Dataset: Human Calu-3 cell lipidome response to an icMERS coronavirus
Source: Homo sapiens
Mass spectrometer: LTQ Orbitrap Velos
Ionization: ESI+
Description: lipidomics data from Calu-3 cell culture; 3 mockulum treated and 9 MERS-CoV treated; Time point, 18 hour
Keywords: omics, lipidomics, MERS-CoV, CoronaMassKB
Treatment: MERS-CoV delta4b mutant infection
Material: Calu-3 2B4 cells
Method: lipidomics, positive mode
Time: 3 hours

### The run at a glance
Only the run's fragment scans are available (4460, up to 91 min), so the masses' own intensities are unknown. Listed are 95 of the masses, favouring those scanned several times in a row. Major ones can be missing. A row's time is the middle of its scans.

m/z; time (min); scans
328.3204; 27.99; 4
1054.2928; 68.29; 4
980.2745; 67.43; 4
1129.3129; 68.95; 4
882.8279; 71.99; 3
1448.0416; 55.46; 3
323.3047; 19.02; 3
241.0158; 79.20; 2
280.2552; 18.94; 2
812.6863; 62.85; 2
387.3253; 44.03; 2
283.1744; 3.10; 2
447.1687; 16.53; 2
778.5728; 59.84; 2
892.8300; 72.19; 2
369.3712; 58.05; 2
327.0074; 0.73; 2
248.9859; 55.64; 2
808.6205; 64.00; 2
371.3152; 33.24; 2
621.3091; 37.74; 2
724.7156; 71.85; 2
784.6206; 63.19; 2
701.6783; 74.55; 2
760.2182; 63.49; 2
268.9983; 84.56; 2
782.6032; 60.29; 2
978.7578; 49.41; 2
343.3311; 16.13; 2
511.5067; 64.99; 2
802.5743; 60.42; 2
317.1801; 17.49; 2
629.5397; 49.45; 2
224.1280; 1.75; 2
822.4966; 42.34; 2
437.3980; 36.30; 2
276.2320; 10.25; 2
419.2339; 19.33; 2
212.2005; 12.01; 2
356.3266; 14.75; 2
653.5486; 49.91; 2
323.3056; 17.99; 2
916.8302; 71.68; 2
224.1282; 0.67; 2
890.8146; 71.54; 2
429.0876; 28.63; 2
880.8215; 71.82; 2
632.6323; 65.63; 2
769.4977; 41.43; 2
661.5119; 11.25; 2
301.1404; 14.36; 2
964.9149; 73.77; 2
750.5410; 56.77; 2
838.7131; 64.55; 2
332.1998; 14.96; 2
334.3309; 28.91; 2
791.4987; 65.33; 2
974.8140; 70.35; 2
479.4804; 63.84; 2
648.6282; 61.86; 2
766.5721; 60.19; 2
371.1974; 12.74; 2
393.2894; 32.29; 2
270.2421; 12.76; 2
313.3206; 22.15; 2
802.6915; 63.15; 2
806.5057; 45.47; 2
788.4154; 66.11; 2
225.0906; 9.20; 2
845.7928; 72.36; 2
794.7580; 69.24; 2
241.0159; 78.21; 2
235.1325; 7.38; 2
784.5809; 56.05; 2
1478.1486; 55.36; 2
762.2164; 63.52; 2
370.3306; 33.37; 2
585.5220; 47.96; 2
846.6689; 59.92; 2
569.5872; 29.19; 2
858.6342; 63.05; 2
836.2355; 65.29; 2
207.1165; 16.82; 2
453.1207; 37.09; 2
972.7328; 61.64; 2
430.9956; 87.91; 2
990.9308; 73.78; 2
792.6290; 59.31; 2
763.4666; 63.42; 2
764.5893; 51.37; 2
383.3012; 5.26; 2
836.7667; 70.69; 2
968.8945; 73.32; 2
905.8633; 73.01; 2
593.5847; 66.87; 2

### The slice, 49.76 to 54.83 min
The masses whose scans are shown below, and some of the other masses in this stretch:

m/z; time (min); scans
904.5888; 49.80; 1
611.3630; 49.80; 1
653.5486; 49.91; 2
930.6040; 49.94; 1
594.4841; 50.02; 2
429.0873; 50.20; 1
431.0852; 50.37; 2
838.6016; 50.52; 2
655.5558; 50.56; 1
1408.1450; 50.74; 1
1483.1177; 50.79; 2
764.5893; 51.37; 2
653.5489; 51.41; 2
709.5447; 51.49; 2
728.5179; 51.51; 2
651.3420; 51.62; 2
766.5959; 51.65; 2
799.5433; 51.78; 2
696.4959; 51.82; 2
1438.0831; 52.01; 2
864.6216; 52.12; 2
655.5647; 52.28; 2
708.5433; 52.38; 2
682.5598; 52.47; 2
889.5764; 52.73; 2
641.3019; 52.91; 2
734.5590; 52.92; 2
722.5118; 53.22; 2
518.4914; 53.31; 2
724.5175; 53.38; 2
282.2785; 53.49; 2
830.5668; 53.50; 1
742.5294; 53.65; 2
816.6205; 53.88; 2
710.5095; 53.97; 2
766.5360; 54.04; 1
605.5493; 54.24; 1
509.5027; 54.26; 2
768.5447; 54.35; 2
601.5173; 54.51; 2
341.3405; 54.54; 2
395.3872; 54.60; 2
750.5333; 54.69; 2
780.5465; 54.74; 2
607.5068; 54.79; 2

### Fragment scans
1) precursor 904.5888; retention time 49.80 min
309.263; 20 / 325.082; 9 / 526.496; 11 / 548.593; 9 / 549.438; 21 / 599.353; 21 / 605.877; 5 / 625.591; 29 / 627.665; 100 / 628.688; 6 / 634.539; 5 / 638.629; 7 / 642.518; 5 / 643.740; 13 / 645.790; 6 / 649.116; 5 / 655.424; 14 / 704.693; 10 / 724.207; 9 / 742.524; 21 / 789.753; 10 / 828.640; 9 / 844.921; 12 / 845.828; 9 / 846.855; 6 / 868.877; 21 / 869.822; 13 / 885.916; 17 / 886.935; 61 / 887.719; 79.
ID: Tentative composition C47H87NO13P+. Some main peaks are unassigned, so the spectrum may be mixed.

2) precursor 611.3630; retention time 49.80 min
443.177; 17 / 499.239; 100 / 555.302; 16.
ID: Tentative composition C40H52O3P+. Confidence 0.66. Class: Benzene and substituted derivatives.
Peaks:
443.177 = C28H28O3P+
499.239 = C32H36O3P+
555.302 = C36H44O3P+ (C4H8 lost)
Possible structures for C40H51O3P [M+H]+ (probability):
CC(C)(C)c1ccc(OP(Oc2ccc(-c3ccccc3)cc2)Oc2ccc(C(C)(C)C)cc2C(C)(C)C)c(C(C)(C)C)c1 (in silico) 10%
something else 90%

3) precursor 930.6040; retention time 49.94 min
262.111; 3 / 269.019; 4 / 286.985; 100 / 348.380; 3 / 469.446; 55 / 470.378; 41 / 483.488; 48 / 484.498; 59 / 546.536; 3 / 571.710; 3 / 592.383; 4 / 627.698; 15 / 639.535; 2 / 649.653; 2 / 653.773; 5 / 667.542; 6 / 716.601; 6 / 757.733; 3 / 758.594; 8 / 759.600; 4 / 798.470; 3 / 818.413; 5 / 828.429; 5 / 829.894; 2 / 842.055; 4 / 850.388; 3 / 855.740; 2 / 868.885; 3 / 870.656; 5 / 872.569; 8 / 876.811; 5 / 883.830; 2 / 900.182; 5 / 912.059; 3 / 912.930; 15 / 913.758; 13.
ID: Tentative composition C49H89NO13P+. A better scan would help confirm this.

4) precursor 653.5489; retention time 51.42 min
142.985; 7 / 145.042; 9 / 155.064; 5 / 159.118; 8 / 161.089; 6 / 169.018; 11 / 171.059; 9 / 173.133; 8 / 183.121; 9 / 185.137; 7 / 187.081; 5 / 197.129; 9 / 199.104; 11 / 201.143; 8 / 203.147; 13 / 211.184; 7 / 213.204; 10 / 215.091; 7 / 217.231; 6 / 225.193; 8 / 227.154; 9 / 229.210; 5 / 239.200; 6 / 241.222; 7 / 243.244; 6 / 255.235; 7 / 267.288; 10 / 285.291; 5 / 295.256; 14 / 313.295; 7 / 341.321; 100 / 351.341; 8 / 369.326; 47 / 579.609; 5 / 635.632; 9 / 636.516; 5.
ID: Ion formula C43H73O4+; adduct and structure open. A better scan would help confirm this.

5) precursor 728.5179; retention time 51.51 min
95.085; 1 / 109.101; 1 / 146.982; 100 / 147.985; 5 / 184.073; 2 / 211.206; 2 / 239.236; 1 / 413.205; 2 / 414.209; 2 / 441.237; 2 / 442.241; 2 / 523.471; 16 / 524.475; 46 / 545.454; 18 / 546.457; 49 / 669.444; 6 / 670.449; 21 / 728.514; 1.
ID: Likely formula C38H76NO8P ([M+Na]+, ion C38H76NNaO8P+). Confidence 0.86. Class: Glycerophospholipids.
Peaks:
146.982 = C2H5NaO4P+
669.444 = C35H67NaO8P+ (C3H9N lost)
728.514 = precursor

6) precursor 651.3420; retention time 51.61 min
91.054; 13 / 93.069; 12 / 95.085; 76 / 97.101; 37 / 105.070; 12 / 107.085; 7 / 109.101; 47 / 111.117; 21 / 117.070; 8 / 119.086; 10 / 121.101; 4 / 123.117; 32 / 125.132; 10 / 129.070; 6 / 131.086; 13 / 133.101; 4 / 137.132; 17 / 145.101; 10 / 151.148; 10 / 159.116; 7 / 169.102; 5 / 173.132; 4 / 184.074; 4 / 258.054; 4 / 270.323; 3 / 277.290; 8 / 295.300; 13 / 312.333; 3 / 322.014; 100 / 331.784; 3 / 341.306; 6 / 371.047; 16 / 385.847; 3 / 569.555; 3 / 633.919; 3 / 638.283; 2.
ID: By mass alone: 159.116 C12H15+, 151.148 C11H19+, 145.101 C11H13+, 137.132 C10H17+, 131.086 C10H11+, 129.070 C10H9+, 125.132 C9H17+, 123.117 C9H15+, 119.086 C9H11+, 117.070 C9H9+, 111.117 C8H15+, 109.101 C8H13+, 107.085 C8H11+, 105.070 C8H9+, 97.101 C7H13+, 95.085 C7H11+, 93.069 C7H9+, 91.054 C7H7+.

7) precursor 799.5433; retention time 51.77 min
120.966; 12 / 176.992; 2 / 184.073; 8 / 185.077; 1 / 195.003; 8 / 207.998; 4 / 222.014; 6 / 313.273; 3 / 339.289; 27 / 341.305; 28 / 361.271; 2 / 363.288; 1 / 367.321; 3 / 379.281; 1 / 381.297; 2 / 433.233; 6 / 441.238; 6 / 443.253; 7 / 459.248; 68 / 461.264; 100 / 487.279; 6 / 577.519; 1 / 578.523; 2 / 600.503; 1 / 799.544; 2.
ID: Tentative composition C42H81NaO10P+.
Peaks:
195.003 = C3H9NaO6P+
339.289 = C21H39O3+
341.305 = C21H41O3+
441.238 = C21H39NaO6P+
443.253 = C21H41NaO6P+
799.544 = precursor

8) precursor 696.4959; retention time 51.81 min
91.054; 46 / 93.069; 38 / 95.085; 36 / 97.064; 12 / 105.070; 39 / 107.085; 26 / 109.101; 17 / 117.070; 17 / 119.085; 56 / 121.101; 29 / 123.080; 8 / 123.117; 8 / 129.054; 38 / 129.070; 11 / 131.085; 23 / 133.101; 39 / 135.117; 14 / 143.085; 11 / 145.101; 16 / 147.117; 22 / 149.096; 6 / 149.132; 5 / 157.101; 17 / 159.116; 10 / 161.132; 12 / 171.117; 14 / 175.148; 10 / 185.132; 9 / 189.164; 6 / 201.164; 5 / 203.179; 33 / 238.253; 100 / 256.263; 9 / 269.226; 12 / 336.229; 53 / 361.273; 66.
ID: Likely formula C39H70NO7P ([M+H]+, ion C39H71NO7P+). Confidence 0.99. Class: Glycerophospholipids.
Peaks:
91.054 = C7H7+
93.069 = C7H9+
95.085 = C7H11+
97.064 = C6H9O+
105.070 = C8H9+
107.085 = C8H11+
109.101 = C8H13+
117.070 = C9H9+
119.085 = C9H11+
121.101 = C9H13+
123.080 = C8H11O+
123.117 = C9H15+
129.054 = C6H9O3+
129.070 = C10H9+
131.085 = C10H11+
133.101 = C10H13+
135.117 = C10H15+
143.085 = C11H11+
145.101 = C11H13+
147.117 = C11H15+
149.096 = C10H13O+
149.132 = C11H17+
157.101 = C12H13+
159.116 = C12H15+
161.132 = C12H17+
171.117 = C13H15+
175.148 = C13H19+
185.132 = C14H17+
189.164 = C14H21+
201.164 = C15H21+
203.179 = C15H23+
238.253 = C16H32N+
256.263 = C16H34NO+
269.226 = C20H29+
336.229 = C16H35NO4P+
361.273 = C23H37O3+

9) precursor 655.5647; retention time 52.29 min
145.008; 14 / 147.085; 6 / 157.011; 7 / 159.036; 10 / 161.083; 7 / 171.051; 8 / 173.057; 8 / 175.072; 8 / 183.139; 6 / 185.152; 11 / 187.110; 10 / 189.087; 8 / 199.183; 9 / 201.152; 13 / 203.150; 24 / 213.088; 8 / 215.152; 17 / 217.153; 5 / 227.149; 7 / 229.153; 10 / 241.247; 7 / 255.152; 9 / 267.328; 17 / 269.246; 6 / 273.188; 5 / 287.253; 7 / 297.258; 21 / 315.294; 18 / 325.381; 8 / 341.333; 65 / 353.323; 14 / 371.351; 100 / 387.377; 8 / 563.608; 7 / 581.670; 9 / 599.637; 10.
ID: Ion formula C43H75O4+; adduct and structure open. A better scan would help confirm this.

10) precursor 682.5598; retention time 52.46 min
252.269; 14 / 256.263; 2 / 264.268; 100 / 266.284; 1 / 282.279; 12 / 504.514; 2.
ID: Probably HexCer 34:1;O2, C40H77NO8, as [M+H-H2O]+. Confidence 0.81.
Peaks:
252.269 = C17H34N+
264.268 = C18H34N+
282.279 = C18H36NO+

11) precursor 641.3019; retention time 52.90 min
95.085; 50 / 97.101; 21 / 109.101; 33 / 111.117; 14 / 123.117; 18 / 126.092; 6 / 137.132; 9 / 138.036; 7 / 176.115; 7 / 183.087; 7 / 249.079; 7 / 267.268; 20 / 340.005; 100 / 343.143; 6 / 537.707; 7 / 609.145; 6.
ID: By mass alone: 137.132 C10H17+, 126.092 C7H12NO+, 123.117 C9H15+, 111.117 C8H15+, 109.101 C8H13+, 97.101 C7H13+, 95.085 C7H11+.

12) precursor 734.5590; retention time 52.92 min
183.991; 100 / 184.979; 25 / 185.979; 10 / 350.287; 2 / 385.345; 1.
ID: Formula candidates: C40H82NO6P2+, score 0.40.

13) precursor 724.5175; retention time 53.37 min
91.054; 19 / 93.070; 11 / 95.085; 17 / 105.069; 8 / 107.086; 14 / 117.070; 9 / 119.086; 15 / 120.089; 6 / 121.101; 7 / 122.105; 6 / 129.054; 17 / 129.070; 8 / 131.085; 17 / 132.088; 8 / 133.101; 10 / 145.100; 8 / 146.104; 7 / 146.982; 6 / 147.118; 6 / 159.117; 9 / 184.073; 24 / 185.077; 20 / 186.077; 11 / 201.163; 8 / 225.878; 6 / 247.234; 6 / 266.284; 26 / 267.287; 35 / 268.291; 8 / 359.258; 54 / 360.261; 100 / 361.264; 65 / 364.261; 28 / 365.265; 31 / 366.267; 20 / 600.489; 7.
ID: Tentative composition C41H73NO7P+. Confidence 0.87. Class: Glycerophospholipids. The selected precursor is its M+2 isotope peak.

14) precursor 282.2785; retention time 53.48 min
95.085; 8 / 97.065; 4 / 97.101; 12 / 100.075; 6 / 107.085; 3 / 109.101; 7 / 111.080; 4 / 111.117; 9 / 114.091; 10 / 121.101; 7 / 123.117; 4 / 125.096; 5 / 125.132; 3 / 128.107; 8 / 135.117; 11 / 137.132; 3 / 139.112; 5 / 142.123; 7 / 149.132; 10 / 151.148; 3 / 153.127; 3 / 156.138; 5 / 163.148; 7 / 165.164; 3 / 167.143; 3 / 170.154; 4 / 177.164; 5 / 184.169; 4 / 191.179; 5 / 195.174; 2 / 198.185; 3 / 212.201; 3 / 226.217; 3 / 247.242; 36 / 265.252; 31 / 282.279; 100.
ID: Tentatively the lipid FA 18:1 amide (C18H35NO, [M+H]+). Confidence 0.61.
Peaks:
95.085 = C7H11+
97.065 = C6H9O+
97.101 = C7H13+
100.075 = C5H10NO+
107.085 = C8H11+
109.101 = C8H13+
111.080 = C7H11O+
111.117 = C8H15+
114.091 = C6H12NO+
121.101 = C9H13+
123.117 = C9H15+
125.096 = C8H13O+
125.132 = C9H17+
128.107 = C7H14NO+
135.117 = C10H15+
137.132 = C10H17+
139.112 = C9H15O+
142.123 = C8H16NO+
149.132 = C11H17+
151.148 = C11H19+
153.127 = C10H17O+
156.138 = C9H18NO+
165.164 = C12H21+
167.143 = C11H19O+
170.154 = C10H20NO+
184.169 = C11H22NO+ (C7H14 lost)
195.174 = C13H23O+ (C5H13N lost)
198.185 = C12H24NO+ (C6H12 lost)
212.201 = C13H26NO+ (C5H10 lost)
226.217 = C14H28NO+ (C4H8 lost)
247.242 = C18H31+ (H2O + NH3 lost)
265.252 = C18H33O+ (NH3 lost)
282.279 = precursor

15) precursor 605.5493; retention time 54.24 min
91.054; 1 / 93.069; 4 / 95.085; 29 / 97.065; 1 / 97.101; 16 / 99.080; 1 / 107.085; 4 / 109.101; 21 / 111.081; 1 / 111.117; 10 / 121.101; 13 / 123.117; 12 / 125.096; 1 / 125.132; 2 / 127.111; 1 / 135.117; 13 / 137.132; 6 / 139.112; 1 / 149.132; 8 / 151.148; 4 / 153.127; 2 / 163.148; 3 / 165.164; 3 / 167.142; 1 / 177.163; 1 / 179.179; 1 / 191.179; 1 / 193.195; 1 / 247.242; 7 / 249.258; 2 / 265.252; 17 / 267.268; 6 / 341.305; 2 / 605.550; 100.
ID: Likely formula C39H74O5 ([M+H-H2O]+, ion C39H73O4+). Confidence 0.95. Class: Glycerolipids.
Peaks:
93.069 = C7H9+
95.085 = C7H11+
97.101 = C7H13+
107.085 = C8H11+
109.101 = C8H13+
111.117 = C8H15+
121.101 = C9H13+
123.117 = C9H15+
125.132 = C9H17+
135.117 = C10H15+
137.132 = C10H17+
149.132 = C11H17+
151.148 = C11H19+
153.127 = C10H17O+
163.148 = C12H19+
165.164 = C12H21+
247.242 = C18H31+
249.258 = C18H33+
265.252 = C18H33O+
267.268 = C18H35O+
341.305 = C21H41O3+
605.550 = precursor

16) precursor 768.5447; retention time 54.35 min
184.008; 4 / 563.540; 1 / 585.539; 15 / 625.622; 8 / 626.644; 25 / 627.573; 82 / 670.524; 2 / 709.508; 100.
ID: Tentative composition C43H77NO8P+. The selected precursor is its M+2 isotope peak.

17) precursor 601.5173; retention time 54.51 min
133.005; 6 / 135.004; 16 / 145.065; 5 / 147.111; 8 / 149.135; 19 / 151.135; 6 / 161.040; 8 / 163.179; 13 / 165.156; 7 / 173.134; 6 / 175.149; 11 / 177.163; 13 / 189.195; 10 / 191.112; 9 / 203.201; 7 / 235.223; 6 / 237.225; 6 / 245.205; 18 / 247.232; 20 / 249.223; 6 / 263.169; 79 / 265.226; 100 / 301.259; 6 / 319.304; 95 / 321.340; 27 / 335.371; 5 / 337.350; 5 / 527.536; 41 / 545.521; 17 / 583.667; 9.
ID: Tentative composition C39H69O4+.

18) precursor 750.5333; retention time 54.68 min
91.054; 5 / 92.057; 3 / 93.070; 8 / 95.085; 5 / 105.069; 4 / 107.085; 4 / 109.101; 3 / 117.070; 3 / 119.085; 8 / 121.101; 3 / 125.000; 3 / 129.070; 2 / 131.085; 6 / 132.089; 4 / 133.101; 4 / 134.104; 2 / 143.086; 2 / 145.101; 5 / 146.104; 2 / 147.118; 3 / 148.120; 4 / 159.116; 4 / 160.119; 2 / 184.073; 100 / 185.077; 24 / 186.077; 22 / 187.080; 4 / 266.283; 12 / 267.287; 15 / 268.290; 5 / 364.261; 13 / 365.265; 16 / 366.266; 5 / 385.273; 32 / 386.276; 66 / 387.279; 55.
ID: By mass alone: 145.101 C11H13+, 131.085 C10H11+, 119.085 C9H11+, 93.070 C7H9+, 91.054 C7H7+.

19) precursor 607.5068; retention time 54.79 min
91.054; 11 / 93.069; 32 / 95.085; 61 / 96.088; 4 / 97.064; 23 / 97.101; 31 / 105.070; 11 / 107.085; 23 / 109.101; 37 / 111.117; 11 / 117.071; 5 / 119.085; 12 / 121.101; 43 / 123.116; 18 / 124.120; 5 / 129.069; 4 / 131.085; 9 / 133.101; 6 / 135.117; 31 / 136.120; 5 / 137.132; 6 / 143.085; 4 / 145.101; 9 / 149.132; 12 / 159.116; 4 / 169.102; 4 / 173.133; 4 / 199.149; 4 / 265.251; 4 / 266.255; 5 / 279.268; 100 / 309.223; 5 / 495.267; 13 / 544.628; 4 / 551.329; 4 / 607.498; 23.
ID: Tentative composition C41H67O3+.
Peaks:
91.054 = C7H7+
93.069 = C7H9+
95.085 = C7H11+
97.064 = C6H9O+
97.101 = C7H13+
105.070 = C8H9+
107.085 = C8H11+
109.101 = C8H13+
111.117 = C8H15+
119.085 = C9H11+
121.101 = C9H13+
123.116 = C9H15+
129.069 = C10H9+
131.085 = C10H11+
133.101 = C10H13+
135.117 = C10H15+
137.132 = C10H17+
143.085 = C11H11+
145.101 = C11H13+
149.132 = C11H17+
279.268 = C19H35O+

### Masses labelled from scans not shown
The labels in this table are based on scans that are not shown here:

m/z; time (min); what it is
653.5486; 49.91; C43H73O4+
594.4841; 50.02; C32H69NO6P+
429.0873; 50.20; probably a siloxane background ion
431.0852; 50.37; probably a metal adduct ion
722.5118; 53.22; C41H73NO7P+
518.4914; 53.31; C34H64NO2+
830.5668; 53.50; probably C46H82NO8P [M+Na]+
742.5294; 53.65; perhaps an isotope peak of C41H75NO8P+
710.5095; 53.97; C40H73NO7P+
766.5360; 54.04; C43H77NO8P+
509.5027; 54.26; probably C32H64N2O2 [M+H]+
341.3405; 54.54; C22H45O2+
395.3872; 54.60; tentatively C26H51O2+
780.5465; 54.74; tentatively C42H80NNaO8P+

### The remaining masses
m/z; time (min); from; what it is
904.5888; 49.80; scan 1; tentatively C47H87NO13P+ (the spectrum may be mixed)
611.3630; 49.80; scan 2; tentatively C40H52O3P+
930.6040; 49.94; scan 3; tentatively C49H89NO13P+
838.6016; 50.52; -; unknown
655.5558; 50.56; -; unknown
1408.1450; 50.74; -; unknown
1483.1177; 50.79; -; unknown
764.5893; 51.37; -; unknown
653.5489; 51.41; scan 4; probably C43H73O4+
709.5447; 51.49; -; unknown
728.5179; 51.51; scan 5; probably C38H76NO8P [M+Na]+
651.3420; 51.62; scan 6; unknown
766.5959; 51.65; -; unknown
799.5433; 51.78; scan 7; tentatively C42H81NaO10P+
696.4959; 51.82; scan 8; probably C39H70NO7P [M+H]+
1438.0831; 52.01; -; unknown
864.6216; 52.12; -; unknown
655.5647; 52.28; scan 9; probably C43H75O4+
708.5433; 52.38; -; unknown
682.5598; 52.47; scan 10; likely HexCer 34:1;O2, C40H77NO8 [M+H-H2O]+
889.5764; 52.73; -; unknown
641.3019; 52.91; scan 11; unknown
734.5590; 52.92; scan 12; unknown
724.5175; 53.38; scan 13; perhaps an isotope peak of C41H73NO7P+
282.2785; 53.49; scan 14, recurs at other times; tentatively FA 18:1 amide, C18H35NO [M+H]+, usually a lab contaminant (perhaps background, or a peak's tail)
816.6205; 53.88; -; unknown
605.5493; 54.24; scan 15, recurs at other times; probably C39H74O5 [M+H-H2O]+ (perhaps background, or a peak's tail)
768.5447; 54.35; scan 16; perhaps an isotope peak of C43H77NO8P+
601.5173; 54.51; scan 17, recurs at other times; tentatively C39H69O4+ (perhaps background, or a peak's tail)
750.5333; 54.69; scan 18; unknown
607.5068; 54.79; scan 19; tentatively C41H67O3+